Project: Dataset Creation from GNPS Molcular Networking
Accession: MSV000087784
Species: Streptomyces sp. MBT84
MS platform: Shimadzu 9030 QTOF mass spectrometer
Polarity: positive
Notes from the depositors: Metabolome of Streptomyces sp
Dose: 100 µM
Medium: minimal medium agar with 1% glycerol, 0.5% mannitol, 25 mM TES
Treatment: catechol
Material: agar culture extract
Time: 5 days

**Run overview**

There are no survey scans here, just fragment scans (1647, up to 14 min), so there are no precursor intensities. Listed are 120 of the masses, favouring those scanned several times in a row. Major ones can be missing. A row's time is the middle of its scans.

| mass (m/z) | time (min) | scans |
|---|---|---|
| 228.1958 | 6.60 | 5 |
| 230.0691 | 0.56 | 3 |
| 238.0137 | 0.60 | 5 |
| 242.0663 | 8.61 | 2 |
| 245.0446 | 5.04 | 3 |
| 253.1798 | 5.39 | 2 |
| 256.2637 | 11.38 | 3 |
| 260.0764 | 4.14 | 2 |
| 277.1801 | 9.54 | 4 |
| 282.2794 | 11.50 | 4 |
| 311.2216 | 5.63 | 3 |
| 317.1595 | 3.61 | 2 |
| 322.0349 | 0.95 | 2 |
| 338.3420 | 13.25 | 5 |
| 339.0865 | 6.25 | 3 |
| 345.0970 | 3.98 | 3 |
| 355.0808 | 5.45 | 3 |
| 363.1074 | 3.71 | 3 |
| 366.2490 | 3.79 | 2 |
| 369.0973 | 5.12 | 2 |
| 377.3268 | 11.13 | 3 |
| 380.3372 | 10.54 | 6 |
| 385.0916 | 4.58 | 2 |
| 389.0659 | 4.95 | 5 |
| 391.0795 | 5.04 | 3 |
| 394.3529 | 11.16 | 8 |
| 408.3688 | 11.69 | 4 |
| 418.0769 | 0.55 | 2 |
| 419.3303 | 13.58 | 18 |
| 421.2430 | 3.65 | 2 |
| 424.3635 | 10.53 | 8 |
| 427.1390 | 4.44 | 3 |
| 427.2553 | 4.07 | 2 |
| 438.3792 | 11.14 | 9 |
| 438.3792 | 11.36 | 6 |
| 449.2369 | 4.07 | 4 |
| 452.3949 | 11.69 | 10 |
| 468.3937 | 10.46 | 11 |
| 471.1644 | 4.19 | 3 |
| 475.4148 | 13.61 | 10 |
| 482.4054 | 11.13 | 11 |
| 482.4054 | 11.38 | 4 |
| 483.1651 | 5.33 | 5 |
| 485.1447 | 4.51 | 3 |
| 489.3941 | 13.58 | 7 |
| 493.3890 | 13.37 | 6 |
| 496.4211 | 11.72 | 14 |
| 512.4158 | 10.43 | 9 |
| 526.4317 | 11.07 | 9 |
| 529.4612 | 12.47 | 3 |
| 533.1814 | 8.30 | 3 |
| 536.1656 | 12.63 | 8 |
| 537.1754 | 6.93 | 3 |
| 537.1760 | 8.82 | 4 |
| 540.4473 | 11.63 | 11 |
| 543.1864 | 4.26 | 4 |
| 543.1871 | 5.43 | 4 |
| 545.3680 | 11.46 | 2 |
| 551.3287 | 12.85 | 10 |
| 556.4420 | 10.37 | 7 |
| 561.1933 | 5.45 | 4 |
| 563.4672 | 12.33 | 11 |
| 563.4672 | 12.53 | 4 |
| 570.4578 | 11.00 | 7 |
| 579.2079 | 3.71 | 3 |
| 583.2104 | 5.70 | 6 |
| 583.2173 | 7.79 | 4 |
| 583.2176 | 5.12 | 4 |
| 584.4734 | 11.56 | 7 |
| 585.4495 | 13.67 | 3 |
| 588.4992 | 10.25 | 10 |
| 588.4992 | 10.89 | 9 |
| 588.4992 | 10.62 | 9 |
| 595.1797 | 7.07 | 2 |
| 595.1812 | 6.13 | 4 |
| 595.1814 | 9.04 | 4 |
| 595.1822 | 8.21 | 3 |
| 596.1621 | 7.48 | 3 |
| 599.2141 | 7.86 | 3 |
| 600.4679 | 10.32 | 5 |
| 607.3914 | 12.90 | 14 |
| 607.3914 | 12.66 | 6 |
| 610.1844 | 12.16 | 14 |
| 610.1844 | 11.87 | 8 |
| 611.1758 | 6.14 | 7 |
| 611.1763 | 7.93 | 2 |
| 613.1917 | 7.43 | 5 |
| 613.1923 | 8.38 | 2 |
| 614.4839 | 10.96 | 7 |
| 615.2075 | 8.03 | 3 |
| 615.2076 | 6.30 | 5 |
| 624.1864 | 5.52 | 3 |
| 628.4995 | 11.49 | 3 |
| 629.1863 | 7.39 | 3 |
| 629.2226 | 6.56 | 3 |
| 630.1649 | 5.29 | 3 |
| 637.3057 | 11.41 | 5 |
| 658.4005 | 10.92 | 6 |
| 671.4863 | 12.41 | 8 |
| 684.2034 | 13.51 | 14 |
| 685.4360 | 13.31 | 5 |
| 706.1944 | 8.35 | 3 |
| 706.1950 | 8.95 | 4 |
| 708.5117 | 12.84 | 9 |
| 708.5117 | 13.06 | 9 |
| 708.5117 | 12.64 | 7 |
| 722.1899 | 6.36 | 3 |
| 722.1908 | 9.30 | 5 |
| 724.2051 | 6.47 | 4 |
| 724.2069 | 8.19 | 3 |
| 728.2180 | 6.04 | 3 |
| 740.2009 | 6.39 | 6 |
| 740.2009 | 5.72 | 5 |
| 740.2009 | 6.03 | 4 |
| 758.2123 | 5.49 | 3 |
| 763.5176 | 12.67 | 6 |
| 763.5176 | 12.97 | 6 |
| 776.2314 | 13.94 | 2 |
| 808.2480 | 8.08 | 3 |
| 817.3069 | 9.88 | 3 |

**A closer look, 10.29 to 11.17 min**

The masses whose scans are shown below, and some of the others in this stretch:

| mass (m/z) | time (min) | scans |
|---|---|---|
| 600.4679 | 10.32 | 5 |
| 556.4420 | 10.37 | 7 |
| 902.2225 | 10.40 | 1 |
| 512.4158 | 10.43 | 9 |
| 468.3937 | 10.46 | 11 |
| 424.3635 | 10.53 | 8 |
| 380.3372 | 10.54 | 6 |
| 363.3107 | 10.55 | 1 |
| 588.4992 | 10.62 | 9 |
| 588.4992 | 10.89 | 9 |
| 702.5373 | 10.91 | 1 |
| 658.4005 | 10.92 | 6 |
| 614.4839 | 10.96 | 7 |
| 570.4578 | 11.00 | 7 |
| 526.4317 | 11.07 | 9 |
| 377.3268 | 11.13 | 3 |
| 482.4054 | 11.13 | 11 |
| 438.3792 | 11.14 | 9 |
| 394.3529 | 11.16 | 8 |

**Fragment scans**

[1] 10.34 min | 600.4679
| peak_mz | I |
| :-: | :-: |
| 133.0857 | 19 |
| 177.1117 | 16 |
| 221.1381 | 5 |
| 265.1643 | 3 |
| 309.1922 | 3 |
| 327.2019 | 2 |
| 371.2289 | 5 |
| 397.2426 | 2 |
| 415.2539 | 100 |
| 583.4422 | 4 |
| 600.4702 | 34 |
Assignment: Likely Polidocanol, CCCCCCCCCCCCOCCOCCOCCOCCOCCOCCOCCOCCOCCO or a close isomer (C30H62O10, [M+NH4]+). Estimated probability 0.85.
Fragment ions: 133.0857 C6H13O3+; 177.1117 C8H17O4+; 221.1381 C10H21O5+; 371.2289 C16H35O9+; 415.2539 C18H39O10+; 600.4702 C30H66NO10+ (precursor)

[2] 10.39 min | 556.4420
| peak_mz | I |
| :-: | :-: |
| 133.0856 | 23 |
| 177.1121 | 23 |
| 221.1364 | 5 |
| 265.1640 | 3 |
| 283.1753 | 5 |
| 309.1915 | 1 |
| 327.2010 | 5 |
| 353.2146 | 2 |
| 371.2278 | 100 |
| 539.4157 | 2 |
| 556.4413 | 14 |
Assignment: Likely Octaethylene glycol monododecyl ether, CCCCCCCCCCCCOCCOCCOCCOCCOCCOCCOCCOCCO or a close isomer (C28H58O9, [M+NH4]+). Estimated probability 0.71. Class: Organooxygen compounds.
Fragment ions: 133.0856 C6H13O3+; 177.1121 C8H17O4+; 283.1753 C12H27O7+; 327.2010 C14H31O8+; 371.2278 C16H35O9+; 556.4413 C28H62NO9+ (precursor)

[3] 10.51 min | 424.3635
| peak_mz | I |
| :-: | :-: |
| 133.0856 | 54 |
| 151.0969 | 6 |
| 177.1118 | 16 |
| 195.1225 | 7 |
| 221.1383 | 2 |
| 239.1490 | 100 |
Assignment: Likely Laureth-5, CCCCCCCCCCCCOCCOCCOCCOCCOCCO or a close isomer (C22H46O6, [M+NH4]+). Estimated probability 0.79. Class: Organooxygen compounds.
Fragment ions: 151.0969 C6H15O4+; 195.1225 C8H19O5+; 239.1490 C10H23O6+
Chance of each structure for C22H46O6 [M+NH4]+: Laureth-5, CCCCCCCCCCCCOCCOCCOCCOCCOCCO 44%; CCCCCCCCCCC(C)OCCOCCOCCOCCOCCO 17%; CCCCCCCCCC(CC)OCCOCCOCCOCCOCCO 4%; CCCCCCCC(CCCC)OCCOCCOCCOCCOCCO 3%; none of these 32%

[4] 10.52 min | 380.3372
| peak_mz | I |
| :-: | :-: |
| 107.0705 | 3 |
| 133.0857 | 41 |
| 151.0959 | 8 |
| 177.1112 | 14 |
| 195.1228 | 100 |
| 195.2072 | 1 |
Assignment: Tentatively 3,6,9,12-Tetraoxatetracosan-1-ol, CCCCCCCCCCCCOCCOCCOCCOCCO or a related isomer (C20H42O5, [M+NH4]+). Estimated probability 0.57. Class: Organooxygen compounds.
Fragment ions: 151.0959 C6H15O4+; 195.1228 C8H19O5+

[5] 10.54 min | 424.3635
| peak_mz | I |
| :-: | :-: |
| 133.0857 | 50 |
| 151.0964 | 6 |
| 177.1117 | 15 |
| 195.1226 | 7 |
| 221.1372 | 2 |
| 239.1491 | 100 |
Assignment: Likely Laureth-5, CCCCCCCCCCCCOCCOCCOCCOCCOCCO or a close isomer (C22H46O6, [M+NH4]+). Estimated probability 0.79.
Fragment ions: 151.0964 C6H15O4+; 195.1226 C8H19O5+; 239.1491 C10H23O6+
Chance of each structure for C22H46O6 [M+NH4]+: Laureth-5, CCCCCCCCCCCCOCCOCCOCCOCCOCCO 44%; CCCCCCCCCCC(C)OCCOCCOCCOCCOCCO 17%; CCCCCCCCCC(CC)OCCOCCOCCOCCOCCO 4%; CCCCCCCC(CCCC)OCCOCCOCCOCCOCCO 3%; none of these 32%

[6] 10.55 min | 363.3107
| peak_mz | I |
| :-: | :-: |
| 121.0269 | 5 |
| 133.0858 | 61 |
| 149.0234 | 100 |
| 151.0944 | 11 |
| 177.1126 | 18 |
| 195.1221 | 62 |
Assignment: Comes out with scan 4, and the two masses fit one molecule, C20H42O5, as [M+NH4]+ there and [M+H]+ here. So this ion is probably C20H43O5+.
Fragment ions: 195.1221 C8H19O5+

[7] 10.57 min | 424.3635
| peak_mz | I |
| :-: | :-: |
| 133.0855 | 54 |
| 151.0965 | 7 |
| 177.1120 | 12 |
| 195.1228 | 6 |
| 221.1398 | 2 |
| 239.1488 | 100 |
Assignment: Likely Laureth-5, CCCCCCCCCCCCOCCOCCOCCOCCOCCO or a close isomer (C22H46O6, [M+NH4]+). Estimated probability 0.79. Class: Organooxygen compounds.
Fragment ions: 151.0965 C6H15O4+; 195.1228 C8H19O5+; 239.1488 C10H23O6+
Chance of each structure for C22H46O6 [M+NH4]+: Laureth-5, CCCCCCCCCCCCOCCOCCOCCOCCOCCO 44%; CCCCCCCCCCC(C)OCCOCCOCCOCCOCCO 17%; CCCCCCCCCC(CC)OCCOCCOCCOCCOCCO 4%; CCCCCCCC(CCCC)OCCOCCOCCOCCOCCO 3%; none of these 32%

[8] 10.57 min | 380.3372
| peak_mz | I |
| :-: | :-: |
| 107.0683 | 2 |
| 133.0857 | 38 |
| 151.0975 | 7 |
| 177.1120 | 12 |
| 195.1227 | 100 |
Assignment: Tentatively 3,6,9,12-Tetraoxatetracosan-1-ol, CCCCCCCCCCCCOCCOCCOCCOCCO or a related isomer (C20H42O5, [M+NH4]+). Estimated probability 0.56. Class: Organooxygen compounds.
Fragment ions: 195.1227 C8H19O5+

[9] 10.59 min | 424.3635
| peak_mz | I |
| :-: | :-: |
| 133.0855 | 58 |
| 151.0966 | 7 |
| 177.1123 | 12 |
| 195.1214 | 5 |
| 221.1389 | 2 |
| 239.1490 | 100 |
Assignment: Likely Laureth-5, CCCCCCCCCCCCOCCOCCOCCOCCOCCO or a close isomer (C22H46O6, [M+NH4]+). Estimated probability 0.79. Class: Organooxygen compounds.
Fragment ions: 151.0966 C6H15O4+; 239.1490 C10H23O6+
Chance of each structure for C22H46O6 [M+NH4]+: Laureth-5, CCCCCCCCCCCCOCCOCCOCCOCCOCCO 44%; CCCCCCCCCCC(C)OCCOCCOCCOCCOCCO 17%; CCCCCCCCCC(CC)OCCOCCOCCOCCOCCO 4%; CCCCCCCC(CCCC)OCCOCCOCCOCCOCCO 3%; none of these 32%

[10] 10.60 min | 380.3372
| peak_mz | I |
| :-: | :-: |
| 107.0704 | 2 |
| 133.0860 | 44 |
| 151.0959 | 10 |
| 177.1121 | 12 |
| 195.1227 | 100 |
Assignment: Tentatively 3,6,9,12-Tetraoxatetracosan-1-ol, CCCCCCCCCCCCOCCOCCOCCOCCO or a related isomer (C20H42O5, [M+NH4]+). Estimated probability 0.57. Class: Organooxygen compounds.
Fragment ions: 151.0959 C6H15O4+; 195.1227 C8H19O5+

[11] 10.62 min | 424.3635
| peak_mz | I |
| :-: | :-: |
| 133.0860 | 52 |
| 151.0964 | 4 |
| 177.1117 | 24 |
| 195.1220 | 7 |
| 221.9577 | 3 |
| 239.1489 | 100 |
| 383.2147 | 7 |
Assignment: Likely Laureth-5, CCCCCCCCCCCCOCCOCCOCCOCCOCCO or a close isomer (C22H46O6, [M+NH4]+). Estimated probability 0.78.
Fragment ions: 195.1220 C8H19O5+; 239.1489 C10H23O6+
Chance of each structure for C22H46O6 [M+NH4]+: Laureth-5, CCCCCCCCCCCCOCCOCCOCCOCCOCCO 44%; CCCCCCCCCCC(C)OCCOCCOCCOCCOCCO 17%; CCCCCCCCCC(CC)OCCOCCOCCOCCOCCO 4%; CCCCCCCC(CCCC)OCCOCCOCCOCCOCCO 3%; none of these 32%

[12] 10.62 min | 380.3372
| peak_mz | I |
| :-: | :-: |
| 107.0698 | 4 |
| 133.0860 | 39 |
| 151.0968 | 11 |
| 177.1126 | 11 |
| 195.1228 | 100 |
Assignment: Tentatively 3,6,9,12-Tetraoxatetracosan-1-ol, CCCCCCCCCCCCOCCOCCOCCOCCO or a related isomer (C20H42O5, [M+NH4]+). Estimated probability 0.57. Class: Organooxygen compounds.
Fragment ions: 107.0698 C4H11O3+; 151.0968 C6H15O4+; 195.1228 C8H19O5+

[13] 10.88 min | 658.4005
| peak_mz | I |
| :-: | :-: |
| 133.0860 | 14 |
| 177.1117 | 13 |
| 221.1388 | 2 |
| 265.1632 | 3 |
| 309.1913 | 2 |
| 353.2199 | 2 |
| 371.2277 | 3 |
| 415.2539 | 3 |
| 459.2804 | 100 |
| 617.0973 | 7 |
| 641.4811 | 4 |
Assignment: Candidate ion formulas, none certain: C30H60NO14+ 0.84. If right, neutral C30H56O14, [M+NH4]+. Under C30H60NO14+: assigned product ions: 459.2804 C20H43O11+, 177.1117 C8H17O4+, 133.0860 C6H13O3+.

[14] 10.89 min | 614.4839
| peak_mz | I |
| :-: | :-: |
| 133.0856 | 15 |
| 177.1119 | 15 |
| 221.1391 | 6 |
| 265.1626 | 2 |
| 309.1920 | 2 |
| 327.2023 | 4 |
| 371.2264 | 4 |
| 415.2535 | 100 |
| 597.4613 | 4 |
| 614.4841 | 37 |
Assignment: Likely formula C31H64O10 ([M+NH4]+, ion C31H68NO10+). Estimated probability 0.85.
Fragment ions: 133.0856 C6H13O3+; 177.1119 C8H17O4+; 221.1391 C10H21O5+; 327.2023 C14H31O8+; 415.2535 C18H39O10+; 614.4841 C31H68NO10+ (precursor)
Chance of each structure for C31H64O10 [M+NH4]+: CCCCCCCCCCCCCOCCOCCOCCOCCOCCOCCOCCOCCOCCO 5%; CCCCCCCC(CCCCC)OCCOCCOCCOCCOCCOCCOCCOCCOCCO 5%; CCCCCCCCCCCC(C)OCCOCCOCCOCCOCCOCCOCCOCCOCCO (in silico) 3%; none of these 87%

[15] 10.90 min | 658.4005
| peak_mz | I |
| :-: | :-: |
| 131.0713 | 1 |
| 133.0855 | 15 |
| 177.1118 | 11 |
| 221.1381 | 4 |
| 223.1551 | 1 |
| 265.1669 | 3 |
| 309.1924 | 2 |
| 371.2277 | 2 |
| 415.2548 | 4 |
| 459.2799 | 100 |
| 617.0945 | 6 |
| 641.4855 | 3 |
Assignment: Candidate ion formulas, none certain: C30H60NO14+ 0.64. If right, neutral C30H56O14, [M+NH4]+. Under C30H60NO14+: fragment formulas: 459.2799 C20H43O11+, 415.2548 C18H39O10+, 177.1118 C8H17O4+, 133.0855 C6H13O3+.

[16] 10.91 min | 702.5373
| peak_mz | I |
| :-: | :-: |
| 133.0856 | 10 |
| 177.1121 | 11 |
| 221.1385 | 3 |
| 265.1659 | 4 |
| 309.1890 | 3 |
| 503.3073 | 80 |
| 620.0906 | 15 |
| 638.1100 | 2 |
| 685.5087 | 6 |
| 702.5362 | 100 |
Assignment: Best ion formula, uncertain: C35H76NO12+. Estimated probability 0.64.
Fragment ions: 133.0856 C6H13O3+; 177.1121 C8H17O4+; 221.1385 C10H21O5+; 503.3073 C22H47O12+; 685.5087 C35H73O12+ (loss of NH3); 702.5362 C35H76NO12+ (precursor)
Chance of each structure for C35H72O12 [M+NH4]+: CCCCCCCCCCCCCOCCOCCOCCOCCOCCOCCOCCOCCOCCOCCOCCO 13%; CCCCCCCCCCCC(C)OCCOCCOCCOCCOCCOCCOCCOCCOCCOCCOCCO (in silico) 8%; none of these 79%

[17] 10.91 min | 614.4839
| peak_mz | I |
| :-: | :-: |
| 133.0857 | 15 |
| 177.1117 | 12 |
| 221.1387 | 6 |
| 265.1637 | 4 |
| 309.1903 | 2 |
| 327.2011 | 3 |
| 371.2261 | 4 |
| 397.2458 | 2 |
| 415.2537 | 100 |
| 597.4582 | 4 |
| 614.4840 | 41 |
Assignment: Likely formula C31H64O10 ([M+NH4]+, ion C31H68NO10+). Estimated probability 0.85.
Fragment ions: 133.0857 C6H13O3+; 177.1117 C8H17O4+; 221.1387 C10H21O5+; 415.2537 C18H39O10+; 597.4582 C31H65O10+ (loss of NH3); 614.4840 C31H68NO10+ (precursor)
Chance of each structure for C31H64O10 [M+NH4]+: CCCCCCCCCCCCCOCCOCCOCCOCCOCCOCCOCCOCCOCCO 5%; CCCCCCCC(CCCCC)OCCOCCOCCOCCOCCOCCOCCOCCOCCO 5%; CCCCCCCCCCCC(C)OCCOCCOCCOCCOCCOCCOCCOCCOCCO (in silico) 3%; none of these 87%

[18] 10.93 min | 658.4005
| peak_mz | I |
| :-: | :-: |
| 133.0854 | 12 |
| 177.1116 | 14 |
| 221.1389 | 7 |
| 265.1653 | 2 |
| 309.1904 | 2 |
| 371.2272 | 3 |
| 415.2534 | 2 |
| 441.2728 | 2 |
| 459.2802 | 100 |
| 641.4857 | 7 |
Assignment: Candidate ion formulas, none certain: C30H60NO14+ 0.81. If right, neutral C30H56O14, [M+NH4]+. Under C30H60NO14+: peaks explained: 459.2802 C20H43O11+, 221.1389 C10H21O5+, 177.1116 C8H17O4+, 133.0854 C6H13O3+.

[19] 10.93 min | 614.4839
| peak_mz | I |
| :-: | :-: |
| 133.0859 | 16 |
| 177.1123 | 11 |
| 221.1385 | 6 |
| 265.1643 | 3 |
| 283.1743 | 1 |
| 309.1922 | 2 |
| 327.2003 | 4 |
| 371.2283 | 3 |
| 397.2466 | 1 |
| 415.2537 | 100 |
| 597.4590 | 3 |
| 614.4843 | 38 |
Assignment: Likely formula C31H64O10 ([M+NH4]+, ion C31H68NO10+). Estimated probability 0.85.
Fragment ions: 133.0859 C6H13O3+; 177.1123 C8H17O4+; 221.1385 C10H21O5+; 327.2003 C14H31O8+; 415.2537 C18H39O10+; 614.4843 C31H68NO10+ (precursor)
Chance of each structure for C31H64O10 [M+NH4]+: CCCCCCCCCCCCCOCCOCCOCCOCCOCCOCCOCCOCCOCCO 5%; CCCCCCCC(CCCCC)OCCOCCOCCOCCOCCOCCOCCOCCOCCO 5%; CCCCCCCCCCCC(C)OCCOCCOCCOCCOCCOCCOCCOCCOCCO (in silico) 3%; none of these 87%

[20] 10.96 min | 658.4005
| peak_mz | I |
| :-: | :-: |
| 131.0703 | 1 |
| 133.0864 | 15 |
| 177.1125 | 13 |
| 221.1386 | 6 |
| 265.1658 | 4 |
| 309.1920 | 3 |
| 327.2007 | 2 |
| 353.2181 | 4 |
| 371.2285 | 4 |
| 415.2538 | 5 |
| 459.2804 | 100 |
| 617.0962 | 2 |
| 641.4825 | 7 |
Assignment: Candidate ion formulas, none certain: C30H60NO14+ 0.81. If right, neutral C30H56O14, [M+NH4]+. Under C30H60NO14+: assigned ions: 459.2804 C20H43O11+, 415.2538 C18H39O10+, 221.1386 C10H21O5+, 177.1125 C8H17O4+, 133.0864 C6H13O3+.

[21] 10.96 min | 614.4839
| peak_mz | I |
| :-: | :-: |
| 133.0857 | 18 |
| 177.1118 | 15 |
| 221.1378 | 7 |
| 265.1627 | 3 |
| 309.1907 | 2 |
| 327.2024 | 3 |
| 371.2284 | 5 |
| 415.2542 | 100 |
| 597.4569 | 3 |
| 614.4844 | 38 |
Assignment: Likely formula C31H64O10 ([M+NH4]+, ion C31H68NO10+). Estimated probability 0.85.
Fragment ions: 133.0857 C6H13O3+; 177.1118 C8H17O4+; 221.1378 C10H21O5+; 371.2284 C16H35O9+; 415.2542 C18H39O10+; 614.4844 C31H68NO10+ (precursor)
Chance of each structure for C31H64O10 [M+NH4]+: CCCCCCCCCCCCCOCCOCCOCCOCCOCCOCCOCCOCCOCCO 5%; CCCCCCCC(CCCCC)OCCOCCOCCOCCOCCOCCOCCOCCOCCO 5%; CCCCCCCCCCCC(C)OCCOCCOCCOCCOCCOCCOCCOCCOCCO (in silico) 3%; none of these 87%

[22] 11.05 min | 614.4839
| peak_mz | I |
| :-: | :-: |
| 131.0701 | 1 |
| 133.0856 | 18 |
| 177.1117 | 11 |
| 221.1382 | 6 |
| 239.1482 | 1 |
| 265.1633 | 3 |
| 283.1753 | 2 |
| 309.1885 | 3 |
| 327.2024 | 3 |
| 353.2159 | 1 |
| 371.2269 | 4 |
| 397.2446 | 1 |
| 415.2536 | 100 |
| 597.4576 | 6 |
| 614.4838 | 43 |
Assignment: Likely formula C31H64O10 ([M+NH4]+, ion C31H68NO10+). Estimated probability 0.85.
Fragment ions: 133.0856 C6H13O3+; 177.1117 C8H17O4+; 221.1382 C10H21O5+; 371.2269 C16H35O9+; 415.2536 C18H39O10+; 597.4576 C31H65O10+ (loss of NH3); 614.4838 C31H68NO10+ (precursor)
Chance of each structure for C31H64O10 [M+NH4]+: CCCCCCCCCCCCCOCCOCCOCCOCCOCCOCCOCCOCCOCCO 5%; CCCCCCCC(CCCCC)OCCOCCOCCOCCOCCOCCOCCOCCOCCO 5%; CCCCCCCCCCCC(C)OCCOCCOCCOCCOCCOCCOCCOCCOCCO (in silico) 3%; none of these 87%

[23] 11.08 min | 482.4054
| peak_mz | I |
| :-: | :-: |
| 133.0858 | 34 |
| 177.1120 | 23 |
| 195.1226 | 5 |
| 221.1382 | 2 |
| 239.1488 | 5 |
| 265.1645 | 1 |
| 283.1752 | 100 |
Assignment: Likely formula C25H52O7 ([M+NH4]+, ion C25H56NO7+). Estimated probability 0.89.
Fragment ions: 195.1226 C8H19O5+; 239.1488 C10H23O6+; 283.1752 C12H27O7+
Chance of each structure for C25H52O7 [M+NH4]+: CCCCCCCCCCCCCOCCOCCOCCOCCOCCOCCO 24%; CCCCCCCCCCCC(C)OCCOCCOCCOCCOCCOCCO (in silico) 8%; none of these 68%

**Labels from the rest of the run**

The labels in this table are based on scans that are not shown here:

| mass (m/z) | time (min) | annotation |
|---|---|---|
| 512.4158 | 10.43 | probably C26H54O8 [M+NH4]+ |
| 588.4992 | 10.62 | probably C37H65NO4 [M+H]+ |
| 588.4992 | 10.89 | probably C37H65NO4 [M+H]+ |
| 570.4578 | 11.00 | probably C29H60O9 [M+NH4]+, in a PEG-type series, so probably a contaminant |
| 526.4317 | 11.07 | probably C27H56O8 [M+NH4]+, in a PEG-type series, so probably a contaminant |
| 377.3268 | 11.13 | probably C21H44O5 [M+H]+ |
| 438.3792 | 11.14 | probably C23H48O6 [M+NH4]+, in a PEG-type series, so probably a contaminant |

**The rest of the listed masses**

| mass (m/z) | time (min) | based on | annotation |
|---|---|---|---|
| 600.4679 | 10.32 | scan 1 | likely Polidocanol or an isomer, C30H62O10 [M+NH4]+, usually a lab contaminant |
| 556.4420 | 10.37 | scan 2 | likely Octaethylene glycol monododecyl ether or an isomer, C28H58O9 [M+NH4]+, usually a lab contaminant |
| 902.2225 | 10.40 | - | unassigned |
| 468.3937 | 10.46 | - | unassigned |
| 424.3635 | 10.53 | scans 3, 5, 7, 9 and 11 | likely Laureth-5 or an isomer, C22H46O6 [M+NH4]+, usually a lab contaminant |
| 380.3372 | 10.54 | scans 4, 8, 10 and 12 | tentatively 3,6,9,12-Tetraoxatetracosan-1-ol or an isomer, C20H42O5 [M+NH4]+, usually a lab contaminant |
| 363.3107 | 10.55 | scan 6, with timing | probably [M+H]+ of the molecule that gives 380.3372 (tentatively 3,6,9,12-Tetraoxatetracosan-1-ol or an isomer), usually a lab contaminant |
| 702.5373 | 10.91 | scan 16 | tentatively C35H76NO12+ |
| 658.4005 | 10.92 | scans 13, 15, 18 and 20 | unassigned |
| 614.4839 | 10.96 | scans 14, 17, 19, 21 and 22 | probably C31H64O10 [M+NH4]+, in a PEG-type series, so probably a contaminant |
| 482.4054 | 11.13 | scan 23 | probably C25H52O7 [M+NH4]+, in a PEG-type series, so probably a contaminant |
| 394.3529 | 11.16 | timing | probably [M+NH4]+ of the molecule that gives 377.3268 (C21H44O5) |

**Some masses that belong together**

- At 10.54 min, 2 masses probably come from one molecule, tentatively 3,6,9,12-Tetraoxatetracosan-1-ol or an isomer (C20H42O5), usually a lab contaminant: 380.3372 [M+NH4]+ and 363.3107 [M+H]+.
- At 11.13 min, 2 masses probably come from one molecule, C21H44O5: 377.3268 [M+H]+ and 394.3529 [M+NH4]+.